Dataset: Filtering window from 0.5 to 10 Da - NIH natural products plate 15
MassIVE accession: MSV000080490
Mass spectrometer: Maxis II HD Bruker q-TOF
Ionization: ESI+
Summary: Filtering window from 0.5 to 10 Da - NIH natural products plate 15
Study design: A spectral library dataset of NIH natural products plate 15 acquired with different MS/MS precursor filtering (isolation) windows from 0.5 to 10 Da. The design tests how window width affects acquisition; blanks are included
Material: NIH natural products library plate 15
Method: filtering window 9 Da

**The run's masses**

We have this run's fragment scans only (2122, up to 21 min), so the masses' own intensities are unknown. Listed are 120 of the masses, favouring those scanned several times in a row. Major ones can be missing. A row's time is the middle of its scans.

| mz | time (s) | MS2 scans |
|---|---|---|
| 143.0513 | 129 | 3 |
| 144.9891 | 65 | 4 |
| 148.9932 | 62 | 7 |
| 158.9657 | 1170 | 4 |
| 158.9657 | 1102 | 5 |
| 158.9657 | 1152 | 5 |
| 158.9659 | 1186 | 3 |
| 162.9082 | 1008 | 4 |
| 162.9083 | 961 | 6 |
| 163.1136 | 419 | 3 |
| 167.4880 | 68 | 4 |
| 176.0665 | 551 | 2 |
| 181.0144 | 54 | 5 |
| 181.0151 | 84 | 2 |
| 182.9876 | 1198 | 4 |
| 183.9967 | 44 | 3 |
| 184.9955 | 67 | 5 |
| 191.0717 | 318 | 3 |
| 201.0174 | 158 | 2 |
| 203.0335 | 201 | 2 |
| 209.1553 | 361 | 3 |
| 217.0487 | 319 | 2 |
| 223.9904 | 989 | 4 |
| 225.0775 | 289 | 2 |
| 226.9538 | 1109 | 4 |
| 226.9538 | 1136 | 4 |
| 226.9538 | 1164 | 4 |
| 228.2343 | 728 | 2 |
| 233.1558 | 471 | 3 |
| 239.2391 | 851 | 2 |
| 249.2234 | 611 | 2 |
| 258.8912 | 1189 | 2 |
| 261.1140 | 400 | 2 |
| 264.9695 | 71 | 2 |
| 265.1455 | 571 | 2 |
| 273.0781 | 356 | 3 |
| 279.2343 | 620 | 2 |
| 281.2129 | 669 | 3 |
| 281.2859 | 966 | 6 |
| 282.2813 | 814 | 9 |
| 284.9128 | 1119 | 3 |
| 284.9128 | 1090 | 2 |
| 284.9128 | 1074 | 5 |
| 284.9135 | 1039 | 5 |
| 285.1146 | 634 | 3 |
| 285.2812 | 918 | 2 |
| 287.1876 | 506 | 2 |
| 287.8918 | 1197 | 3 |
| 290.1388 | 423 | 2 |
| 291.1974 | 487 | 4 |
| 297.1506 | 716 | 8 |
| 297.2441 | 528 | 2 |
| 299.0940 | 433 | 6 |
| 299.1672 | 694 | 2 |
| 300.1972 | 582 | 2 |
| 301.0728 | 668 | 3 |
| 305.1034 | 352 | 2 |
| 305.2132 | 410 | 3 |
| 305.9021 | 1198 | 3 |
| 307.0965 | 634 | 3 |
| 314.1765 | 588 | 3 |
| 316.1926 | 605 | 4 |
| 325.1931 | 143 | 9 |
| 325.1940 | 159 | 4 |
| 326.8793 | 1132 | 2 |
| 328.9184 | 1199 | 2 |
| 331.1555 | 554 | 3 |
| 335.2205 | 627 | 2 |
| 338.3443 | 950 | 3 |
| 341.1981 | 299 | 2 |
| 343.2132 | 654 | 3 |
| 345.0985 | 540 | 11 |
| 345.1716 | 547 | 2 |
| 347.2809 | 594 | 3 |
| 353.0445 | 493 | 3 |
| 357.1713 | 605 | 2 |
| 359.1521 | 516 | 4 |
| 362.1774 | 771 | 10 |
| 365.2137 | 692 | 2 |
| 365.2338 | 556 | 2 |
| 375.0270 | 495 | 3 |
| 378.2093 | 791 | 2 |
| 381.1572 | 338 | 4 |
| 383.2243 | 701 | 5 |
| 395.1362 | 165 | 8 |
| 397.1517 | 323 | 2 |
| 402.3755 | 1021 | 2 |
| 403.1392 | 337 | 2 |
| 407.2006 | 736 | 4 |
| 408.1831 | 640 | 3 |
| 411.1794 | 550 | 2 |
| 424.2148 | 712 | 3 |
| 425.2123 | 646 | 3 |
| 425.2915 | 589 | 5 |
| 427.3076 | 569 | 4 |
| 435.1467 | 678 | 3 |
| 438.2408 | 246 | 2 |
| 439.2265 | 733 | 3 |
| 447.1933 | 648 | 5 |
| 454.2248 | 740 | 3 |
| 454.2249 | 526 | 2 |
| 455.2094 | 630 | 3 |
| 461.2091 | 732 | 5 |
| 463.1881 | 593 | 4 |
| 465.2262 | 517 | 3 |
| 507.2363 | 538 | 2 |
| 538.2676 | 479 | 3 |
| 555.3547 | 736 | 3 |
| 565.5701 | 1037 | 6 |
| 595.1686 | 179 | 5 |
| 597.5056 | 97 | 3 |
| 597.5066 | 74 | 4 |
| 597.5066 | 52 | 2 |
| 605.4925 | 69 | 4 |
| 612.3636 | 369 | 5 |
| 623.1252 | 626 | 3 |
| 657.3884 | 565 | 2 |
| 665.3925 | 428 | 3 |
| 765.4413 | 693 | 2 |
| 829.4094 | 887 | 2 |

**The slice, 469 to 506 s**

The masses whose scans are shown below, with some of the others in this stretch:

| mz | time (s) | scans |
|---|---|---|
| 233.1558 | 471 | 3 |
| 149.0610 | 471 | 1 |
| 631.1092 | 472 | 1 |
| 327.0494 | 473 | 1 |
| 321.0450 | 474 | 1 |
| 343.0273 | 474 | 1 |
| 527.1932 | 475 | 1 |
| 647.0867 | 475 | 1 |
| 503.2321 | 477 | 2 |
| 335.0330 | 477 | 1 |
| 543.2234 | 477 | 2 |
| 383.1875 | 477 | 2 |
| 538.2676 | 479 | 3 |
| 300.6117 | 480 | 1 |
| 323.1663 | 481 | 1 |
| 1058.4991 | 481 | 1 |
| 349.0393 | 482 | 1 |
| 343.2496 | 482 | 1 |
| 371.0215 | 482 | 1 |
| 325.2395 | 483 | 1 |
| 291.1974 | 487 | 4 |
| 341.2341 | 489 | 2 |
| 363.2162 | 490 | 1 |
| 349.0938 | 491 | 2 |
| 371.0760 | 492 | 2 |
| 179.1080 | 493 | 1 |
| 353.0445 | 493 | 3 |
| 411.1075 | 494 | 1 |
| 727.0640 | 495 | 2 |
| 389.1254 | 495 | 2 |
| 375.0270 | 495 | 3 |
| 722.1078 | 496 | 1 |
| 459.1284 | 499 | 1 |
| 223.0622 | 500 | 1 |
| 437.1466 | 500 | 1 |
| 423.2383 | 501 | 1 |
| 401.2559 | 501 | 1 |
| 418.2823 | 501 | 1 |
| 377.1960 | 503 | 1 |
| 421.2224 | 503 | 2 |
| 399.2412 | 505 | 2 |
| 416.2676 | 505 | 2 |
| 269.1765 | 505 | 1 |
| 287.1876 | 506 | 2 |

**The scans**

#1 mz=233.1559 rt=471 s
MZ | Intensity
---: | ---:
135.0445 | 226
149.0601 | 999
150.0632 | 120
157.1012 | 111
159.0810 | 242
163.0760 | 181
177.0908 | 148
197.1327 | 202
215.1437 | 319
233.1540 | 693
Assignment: The ion is C15H21O2+. Confidence 1.00.
Peaks:
  135.0445 = C8H7O2+ (C7H14 lost)
  149.0601 = C9H9O2+ (C6H12 lost)
  157.1012 = C12H13+ (C3H8O2 lost)
  159.0810 = C11H11O+ (C4H10O lost)
  163.0760 = C10H11O2+ (C5H10 lost)
  177.0908 = C11H13O2+ (C4H8 lost)
  197.1327 = C15H17+ (2 H2O lost)
  215.1437 = C15H19O+ (H2O lost)
  233.1540 = C15H21O2+ precursor

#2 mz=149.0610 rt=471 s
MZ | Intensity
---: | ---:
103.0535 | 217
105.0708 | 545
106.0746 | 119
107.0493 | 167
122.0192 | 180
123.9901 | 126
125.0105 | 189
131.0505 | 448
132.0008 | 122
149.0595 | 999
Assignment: Best ion formula, uncertain: C9H9O2+.

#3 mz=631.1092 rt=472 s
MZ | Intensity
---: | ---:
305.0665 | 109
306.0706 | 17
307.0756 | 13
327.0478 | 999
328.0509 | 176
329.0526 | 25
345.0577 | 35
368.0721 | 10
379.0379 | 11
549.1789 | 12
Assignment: Best ion formula, uncertain: C30H24NaO14+. Confidence 0.76.
Peaks:
  305.0665 = C15H13O7+
  327.0478 = C15H12NaO7+

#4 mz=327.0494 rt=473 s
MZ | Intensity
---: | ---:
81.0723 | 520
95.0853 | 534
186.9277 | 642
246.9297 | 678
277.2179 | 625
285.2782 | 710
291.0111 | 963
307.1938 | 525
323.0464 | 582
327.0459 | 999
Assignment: By mass alone: 95.0853 C7H11+.

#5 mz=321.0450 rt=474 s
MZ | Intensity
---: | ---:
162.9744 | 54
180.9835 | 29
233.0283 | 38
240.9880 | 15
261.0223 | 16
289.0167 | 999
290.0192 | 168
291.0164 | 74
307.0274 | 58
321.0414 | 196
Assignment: Precursor loses CH4O to 289.0167. Ranked ion formulas (unconfirmed): C12H15N2NaO3PS+ 0.11.

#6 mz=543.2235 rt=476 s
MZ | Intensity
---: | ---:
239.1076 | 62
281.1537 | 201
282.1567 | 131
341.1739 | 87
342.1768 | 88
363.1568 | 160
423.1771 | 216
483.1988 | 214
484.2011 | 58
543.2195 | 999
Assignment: C27H36O10, [M+Na]+, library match (level 2). SMILES COC(=O)C1(C)C(OC(C)=O)CC(OC(C)=O)C2(C)c3c(O)cc(C(C)C)cc3C(O)C(OC(C)=O)C12.
Peaks:
  239.1076 = C16H15O2+
  281.1537 = C19H21O2+
  363.1568 = C21H24NaO4+
  423.1771 = C23H28NaO6+
  483.1988 = C25H32NaO8+ (C2H4O2 lost)
  543.2195 = C27H36NaO10+ precursor

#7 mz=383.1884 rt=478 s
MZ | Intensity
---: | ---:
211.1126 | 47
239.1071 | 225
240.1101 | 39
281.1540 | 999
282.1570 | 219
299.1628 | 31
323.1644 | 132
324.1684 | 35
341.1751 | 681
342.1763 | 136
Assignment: The ion is C23H27O5+. Confidence 0.99. Likely class: Prenol lipids.
Peaks:
  211.1126 = C15H15O+
  239.1071 = C16H15O2+
  281.1540 = C19H21O2+
  323.1644 = C21H23O3+ (C2H4O2 lost)
  341.1751 = C21H25O4+ (C2H2O lost)
Possible structures for C23H30O7 [M+H-2H2O]+ (probability):
  COC(=O)C1(C)CCC(=O)C2(C)c3c(O)cc(C(C)C)cc3C(O)C(OC(C)=O)C12: 0.27
  none of these: 0.73

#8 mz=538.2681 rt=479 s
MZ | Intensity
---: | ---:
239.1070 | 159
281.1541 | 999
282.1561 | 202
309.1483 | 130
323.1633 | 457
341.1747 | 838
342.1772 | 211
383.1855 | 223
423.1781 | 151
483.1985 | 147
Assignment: Comes out with scan 6, and together they fit one molecule, C27H36O10, as [M+Na]+ there and [M+NH4]+ here. That would make the ion C27H40NO10+.
Peaks:
  239.1070 = C16H15O2+
  281.1541 = C19H21O2+
  341.1747 = C21H25O4+

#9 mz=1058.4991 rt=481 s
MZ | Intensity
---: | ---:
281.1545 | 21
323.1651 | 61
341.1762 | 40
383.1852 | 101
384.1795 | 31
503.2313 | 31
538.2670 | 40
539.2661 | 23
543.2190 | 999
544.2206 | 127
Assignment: Appears at about the same time as scan 6, and together they fit one molecule, C27H36O10, as [M+Na]+ there and [2M+NH4]+ here. The ion is then C54H76NO20+.

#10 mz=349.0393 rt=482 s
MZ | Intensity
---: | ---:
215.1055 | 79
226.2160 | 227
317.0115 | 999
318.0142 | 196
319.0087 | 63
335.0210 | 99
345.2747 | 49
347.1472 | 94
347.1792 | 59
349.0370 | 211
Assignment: Best ion formula, uncertain: C16H13O7S+. This ion alone may not settle the call. Confidence 0.70.
Peaks:
  317.0115 = C15H9O6S+ (CH4O lost)
  335.0210 = C15H11O7S+ (CH2 lost)
  349.0370 = C16H13O7S+ precursor

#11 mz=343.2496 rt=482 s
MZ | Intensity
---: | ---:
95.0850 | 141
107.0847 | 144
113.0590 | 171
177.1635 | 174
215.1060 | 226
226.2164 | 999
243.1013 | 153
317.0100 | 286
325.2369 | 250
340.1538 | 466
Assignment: Best ion formula, uncertain: C19H35O5+. Some main peaks are unassigned, so the spectrum may be mixed.

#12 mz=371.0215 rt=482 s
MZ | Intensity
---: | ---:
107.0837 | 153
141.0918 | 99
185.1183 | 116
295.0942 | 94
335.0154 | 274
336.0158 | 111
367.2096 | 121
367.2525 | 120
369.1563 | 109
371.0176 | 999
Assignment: By mass alone: 141.0918 C8H13O2+.

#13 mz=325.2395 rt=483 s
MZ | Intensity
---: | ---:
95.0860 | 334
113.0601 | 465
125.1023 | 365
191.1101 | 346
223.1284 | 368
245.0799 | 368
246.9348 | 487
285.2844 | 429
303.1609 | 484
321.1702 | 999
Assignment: By mass alone: 113.0601 C6H9O2+, 95.0860 C7H11+.

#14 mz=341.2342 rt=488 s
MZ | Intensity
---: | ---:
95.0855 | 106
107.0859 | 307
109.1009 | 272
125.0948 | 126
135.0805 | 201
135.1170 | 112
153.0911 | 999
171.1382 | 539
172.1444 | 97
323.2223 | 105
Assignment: The ion is C19H33O5+. Confidence 1.00.
Peaks:
  95.0855 = C7H11+
  107.0859 = C8H11+
  109.1009 = C8H13+
  135.0805 = C9H11O+
  135.1170 = C10H15+
  153.0911 = C9H13O2+
  171.1382 = C10H19O2+
  323.2223 = C19H31O4+ (H2O lost)

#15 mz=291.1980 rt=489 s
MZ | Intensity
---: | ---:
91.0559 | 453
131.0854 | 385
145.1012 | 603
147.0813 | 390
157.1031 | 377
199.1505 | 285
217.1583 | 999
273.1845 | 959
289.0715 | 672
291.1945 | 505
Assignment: The ion is C18H27O3+. Confidence 1.00.
Peaks:
  131.0854 = C10H11+
  145.1012 = C11H13+
  147.0813 = C10H11O+
  217.1583 = C15H21O+ (C3H6O2 lost)
  273.1845 = C18H25O2+ (H2O lost)
  291.1945 = C18H27O3+ precursor

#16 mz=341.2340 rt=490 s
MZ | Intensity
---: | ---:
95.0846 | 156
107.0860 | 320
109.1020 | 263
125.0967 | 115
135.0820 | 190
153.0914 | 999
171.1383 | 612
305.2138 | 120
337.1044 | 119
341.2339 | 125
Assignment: By mass alone: 171.1383 C10H19O2+, 125.0967 C8H13O+, 109.1020 C8H13+, 107.0860 C8H11+.

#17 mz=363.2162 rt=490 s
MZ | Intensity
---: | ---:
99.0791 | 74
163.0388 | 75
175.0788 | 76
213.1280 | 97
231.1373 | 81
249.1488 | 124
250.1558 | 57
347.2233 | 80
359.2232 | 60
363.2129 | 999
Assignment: The ion is C19H32NaO5+. This ion alone may not settle the call.

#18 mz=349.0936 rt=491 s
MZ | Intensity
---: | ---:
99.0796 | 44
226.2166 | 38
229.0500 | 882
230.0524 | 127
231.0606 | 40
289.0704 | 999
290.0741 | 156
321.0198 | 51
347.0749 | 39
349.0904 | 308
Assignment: C17H17O8+; most likely C17H16O8 as [M+H]+. No structure assigned. Confidence 0.88.
Peaks:
  229.0500 = C13H9O4+
  289.0704 = C15H13O6+ (C2H4O2 lost)
  349.0904 = C17H17O8+ precursor

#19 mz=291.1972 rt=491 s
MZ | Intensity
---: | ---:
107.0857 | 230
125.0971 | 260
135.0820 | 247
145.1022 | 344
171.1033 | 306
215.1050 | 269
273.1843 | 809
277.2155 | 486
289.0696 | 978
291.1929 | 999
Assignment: Precursor loses H2O to 273.1843. By mass alone: 145.1022 C11H13+, 125.0971 C8H13O+, 107.0857 C8H11+.

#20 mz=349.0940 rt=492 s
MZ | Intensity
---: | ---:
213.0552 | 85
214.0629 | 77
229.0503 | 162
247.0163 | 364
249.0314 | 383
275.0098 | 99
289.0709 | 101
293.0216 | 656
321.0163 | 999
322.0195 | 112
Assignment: Best ion formula, uncertain: C17H17O8+. This scan alone may not settle the call. Some main peaks are unassigned, so the spectrum may be mixed.

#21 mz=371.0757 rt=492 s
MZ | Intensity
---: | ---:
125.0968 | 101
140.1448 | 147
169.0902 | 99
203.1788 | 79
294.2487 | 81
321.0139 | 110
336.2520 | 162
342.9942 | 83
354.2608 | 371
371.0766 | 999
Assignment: Appears at about the same time as scan 18, and together they fit one molecule, C17H16O8, as [M+H]+ there and [M+Na]+ here. The ion is then C17H16NaO8+.

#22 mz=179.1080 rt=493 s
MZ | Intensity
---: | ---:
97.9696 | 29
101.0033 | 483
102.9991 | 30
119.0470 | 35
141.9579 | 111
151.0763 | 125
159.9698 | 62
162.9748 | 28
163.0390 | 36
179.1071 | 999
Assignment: Best ion formula, uncertain: C11H15O2+. This scan alone may not settle the call.

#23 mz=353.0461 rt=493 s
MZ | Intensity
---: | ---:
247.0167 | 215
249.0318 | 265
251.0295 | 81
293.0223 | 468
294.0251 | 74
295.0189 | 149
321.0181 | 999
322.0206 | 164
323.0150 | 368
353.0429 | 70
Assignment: C16H14ClO7+; most likely C16H13ClO7 as [M+H]+. No structure assigned. Confidence 0.99.
Peaks:
  247.0167 = C13H8ClO3+
  249.0318 = C13H10ClO3+
  293.0223 = C14H10ClO5+ (C2H4O2 lost)
  321.0181 = C15H10ClO6+ (CH4O lost)
  353.0429 = C16H14ClO7+ precursor
Possible structures for C16H13ClO7 [M+H]+ (probability):
  Chloromonilinic acid B, COC(=O)Cc1c(C(Cl)=CC(=O)O)oc2cc(C)cc(O)c2c1=O: 0.18
  none of these: 0.82

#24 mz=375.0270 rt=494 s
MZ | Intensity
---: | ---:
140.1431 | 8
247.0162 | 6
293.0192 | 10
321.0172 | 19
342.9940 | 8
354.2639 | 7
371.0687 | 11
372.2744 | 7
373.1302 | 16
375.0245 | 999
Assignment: Comes out with scan 23, and together they fit one molecule, C16H13ClO7, as [M+H]+ there and [M+Na]+ here. That would make the ion C16H13ClNaO7+.

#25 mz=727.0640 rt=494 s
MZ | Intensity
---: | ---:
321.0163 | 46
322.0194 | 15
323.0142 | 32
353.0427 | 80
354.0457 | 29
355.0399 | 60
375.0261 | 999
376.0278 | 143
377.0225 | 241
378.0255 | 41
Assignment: Appears at about the same time as scan 23, and together they fit one molecule, C16H13ClO7, as [M+H]+ there and [2M+Na]+ here. So this ion is probably C32H26Cl2NaO14+.

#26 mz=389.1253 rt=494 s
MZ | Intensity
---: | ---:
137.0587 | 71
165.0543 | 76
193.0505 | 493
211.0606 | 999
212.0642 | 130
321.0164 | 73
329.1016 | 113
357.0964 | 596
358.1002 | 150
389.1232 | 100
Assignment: [M+H]+, C20H20O8, CC=Cc1occ(C(=O)c2c(OC)cc(OC)cc2C(=O)OC)c(=O)c1OC, 3-O-methylfunicone [level 2]. (Organic oxygen compounds > Organooxygen compounds).
Peaks:
  165.0543 = C9H9O3+
  193.0505 = C10H9O4+
  211.0606 = C10H11O5+
  329.1016 = C18H17O6+ (C2H4O2 lost)
  357.0964 = C19H17O7+ (CH4O lost)
  389.1232 = C20H21O8+ precursor

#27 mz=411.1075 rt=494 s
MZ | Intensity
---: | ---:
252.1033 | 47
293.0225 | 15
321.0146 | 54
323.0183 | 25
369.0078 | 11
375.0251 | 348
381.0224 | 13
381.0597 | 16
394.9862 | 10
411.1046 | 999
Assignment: Comes out with scan 26, and the two masses fit one molecule, C20H20O8, as [M+H]+ there and [M+Na]+ here. The ion is then C20H20NaO8+.

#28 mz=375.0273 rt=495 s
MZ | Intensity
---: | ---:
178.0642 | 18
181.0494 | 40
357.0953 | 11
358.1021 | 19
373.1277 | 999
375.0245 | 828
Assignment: Comes out with scan 23, and the two masses fit one molecule, C16H13ClO7, as [M+H]+ there and [M+Na]+ here. The ion is then C16H13ClNaO7+.

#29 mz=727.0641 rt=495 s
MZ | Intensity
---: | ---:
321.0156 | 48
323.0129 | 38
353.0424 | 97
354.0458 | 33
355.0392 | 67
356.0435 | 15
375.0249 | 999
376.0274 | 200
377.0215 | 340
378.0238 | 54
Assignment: Comes out with scan 23, and together they fit one molecule, C16H13ClO7, as [M+H]+ there and [2M+Na]+ here. That would make the ion C32H26Cl2NaO14+.

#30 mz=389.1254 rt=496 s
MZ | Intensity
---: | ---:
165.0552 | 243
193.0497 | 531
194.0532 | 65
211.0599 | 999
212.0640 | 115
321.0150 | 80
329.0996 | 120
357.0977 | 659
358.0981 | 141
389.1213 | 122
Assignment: Tentative: 3-O-methylfunicone (C20H20O8, [M+H]+), CC=Cc1occ(C(=O)c2c(OC)cc(OC)cc2C(=O)OC)c(=O)c1OC, or a close isomer. Compound class: Organic oxygen compounds / Organooxygen compounds.
Peaks:
  165.0552 = C9H9O3+
  193.0497 = C10H9O4+
  211.0599 = C10H11O5+
  357.0977 = C19H17O7+ (CH4O lost)
  389.1213 = C20H21O8+ precursor

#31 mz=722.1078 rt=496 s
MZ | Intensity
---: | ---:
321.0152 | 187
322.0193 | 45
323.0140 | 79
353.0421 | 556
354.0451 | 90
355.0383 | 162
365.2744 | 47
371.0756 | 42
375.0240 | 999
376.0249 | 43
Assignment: Elutes with scan 23, and the two masses fit one molecule, C16H13ClO7, as [M+H]+ there and [2M+NH4]+ here. That would make the ion C32H30Cl2NO14+.
Peaks:
  375.0240 = C12H17Cl2O9+

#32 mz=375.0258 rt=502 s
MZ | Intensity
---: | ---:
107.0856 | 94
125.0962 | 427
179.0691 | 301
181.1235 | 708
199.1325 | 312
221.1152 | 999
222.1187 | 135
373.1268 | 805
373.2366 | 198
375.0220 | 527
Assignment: Comes out with scan 23, and together they fit one molecule, C16H13ClO7, as [M+H]+ there and [M+Na]+ here. Without that clue: By mass alone: 107.0856 C8H11+.

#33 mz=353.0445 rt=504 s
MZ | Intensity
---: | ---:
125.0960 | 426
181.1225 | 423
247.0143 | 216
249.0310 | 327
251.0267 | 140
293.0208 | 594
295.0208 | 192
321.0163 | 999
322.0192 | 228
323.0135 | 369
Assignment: C16H14ClO7+; most likely C16H13ClO7 as [M+H]+. No structure assigned.

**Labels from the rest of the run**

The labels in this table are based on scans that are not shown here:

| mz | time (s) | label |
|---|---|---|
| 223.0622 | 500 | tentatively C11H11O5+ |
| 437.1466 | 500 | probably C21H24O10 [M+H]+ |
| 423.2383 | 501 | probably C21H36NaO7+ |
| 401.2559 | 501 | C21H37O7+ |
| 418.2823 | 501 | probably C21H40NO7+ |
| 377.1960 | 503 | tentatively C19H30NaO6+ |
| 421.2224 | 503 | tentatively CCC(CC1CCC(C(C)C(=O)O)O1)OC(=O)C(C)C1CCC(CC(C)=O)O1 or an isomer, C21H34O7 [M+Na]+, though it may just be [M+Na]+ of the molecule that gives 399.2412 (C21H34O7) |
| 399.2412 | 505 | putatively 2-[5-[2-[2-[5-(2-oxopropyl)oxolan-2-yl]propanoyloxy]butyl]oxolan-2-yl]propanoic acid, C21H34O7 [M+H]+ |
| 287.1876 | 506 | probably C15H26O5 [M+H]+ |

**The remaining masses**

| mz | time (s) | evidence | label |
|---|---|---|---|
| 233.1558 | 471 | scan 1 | C15H21O2+ |
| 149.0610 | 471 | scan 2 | tentatively C9H9O2+ |
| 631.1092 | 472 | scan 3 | tentatively C30H24NaO14+ |
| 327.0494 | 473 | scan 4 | unknown |
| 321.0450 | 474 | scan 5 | unknown |
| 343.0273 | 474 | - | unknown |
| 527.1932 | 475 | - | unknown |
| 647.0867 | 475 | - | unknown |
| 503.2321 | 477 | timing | probably [M+H-H2O]+ of the molecule that gives 543.2234 (C27H36O10) |
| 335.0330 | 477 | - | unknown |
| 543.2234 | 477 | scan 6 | putatively COC(=O)C1(C)C(OC(C)=O)CC(OC(C)=O)C2(C)c3c(O)cc(C(C)C)cc3C(O)C(OC(C)=O)C12, C27H36O10 [M+Na]+ |
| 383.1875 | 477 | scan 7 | C23H27O5+ |
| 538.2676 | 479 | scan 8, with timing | probably [M+NH4]+ of the molecule that gives 543.2234 (C27H36O10) |
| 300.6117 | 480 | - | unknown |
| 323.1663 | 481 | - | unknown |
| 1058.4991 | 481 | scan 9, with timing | probably [2M+NH4]+ of the molecule that gives 543.2234 (C27H36O10) |
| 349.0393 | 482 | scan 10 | tentatively C16H13O7S+ |
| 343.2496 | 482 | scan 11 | tentatively C19H35O5+ (the spectrum may be mixed) |
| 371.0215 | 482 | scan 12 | unknown |
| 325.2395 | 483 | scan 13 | unknown |
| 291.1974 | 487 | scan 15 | C18H27O3+ |
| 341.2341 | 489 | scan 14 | C19H33O5+ |
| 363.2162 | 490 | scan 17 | probably C19H32NaO5+ |
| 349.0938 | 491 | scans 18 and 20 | probably C17H16O8 [M+H]+ |
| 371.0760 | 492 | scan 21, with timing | probably [M+Na]+ of the molecule that gives 349.0938 (C17H16O8) |
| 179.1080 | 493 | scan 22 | tentatively C11H15O2+ |
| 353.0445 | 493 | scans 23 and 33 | probably C16H13ClO7 [M+H]+ |
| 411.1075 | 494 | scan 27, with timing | probably [M+Na]+ of the molecule that gives 389.1254 (putatively 3-O-methylfunicone) |
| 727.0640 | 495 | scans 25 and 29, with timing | probably [2M+Na]+ of the molecule that gives 353.0445 (C16H13ClO7) |
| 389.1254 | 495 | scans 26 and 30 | putatively 3-O-methylfunicone, C20H20O8 [M+H]+ |
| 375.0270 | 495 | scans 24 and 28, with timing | probably [M+Na]+ of the molecule that gives 353.0445 (C16H13ClO7) |
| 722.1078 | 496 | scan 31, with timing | probably [2M+NH4]+ of the molecule that gives 353.0445 (C16H13ClO7) |
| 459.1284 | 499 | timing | probably [M+Na]+ of the molecule that gives 437.1466 (C21H24O10) |
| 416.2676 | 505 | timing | probably [M+NH4]+ of the molecule that gives 399.2412 (C21H34O7) |
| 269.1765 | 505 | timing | probably [M+H-H2O]+ of the molecule that gives 287.1876 (C15H26O5) |

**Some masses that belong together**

- At 477 s, 4 masses probably come from one molecule, putatively COC(=O)C1(C)C(OC(C)=O)CC(OC(C)=O)C2(C)c3c(O)cc(C(C)C)cc3C(O)C(OC(C)=O)C12 (C27H36O10): 543.2234 [M+Na]+, 538.2676 [M+NH4]+, 503.2321 [M+H-H2O]+ and 1058.4991 [2M+NH4]+.
- At 491 s, 2 masses probably come from one molecule, C17H16O8: 349.0938 [M+H]+ and 371.0760 [M+Na]+.
- At 493 s, 4 masses probably come from one molecule, C16H13ClO7: 353.0445 [M+H]+, 375.0270 [M+Na]+, 727.0640 [2M+Na]+ and 722.1078 [2M+NH4]+.
- At 495 s, 2 masses probably come from one molecule, putatively 3-O-methylfunicone (C20H20O8): 389.1254 [M+H]+ and 411.1075 [M+Na]+.
- At 500 s, 2 masses probably come from one molecule, C21H24O10: 437.1466 [M+H]+ and 459.1284 [M+Na]+.
- At 505 s, 2 masses probably come from one molecule, putatively 2-[5-[2-[2-[5-(2-oxopropyl)oxolan-2-yl]propanoyloxy]butyl]oxolan-2-yl]propanoic acid (C21H34O7): 399.2412 [M+H]+ and 416.2676 [M+NH4]+.
- At 506 s, 2 masses probably come from one molecule, C15H26O5: 287.1876 [M+H]+ and 269.1765 [M+H-H2O]+.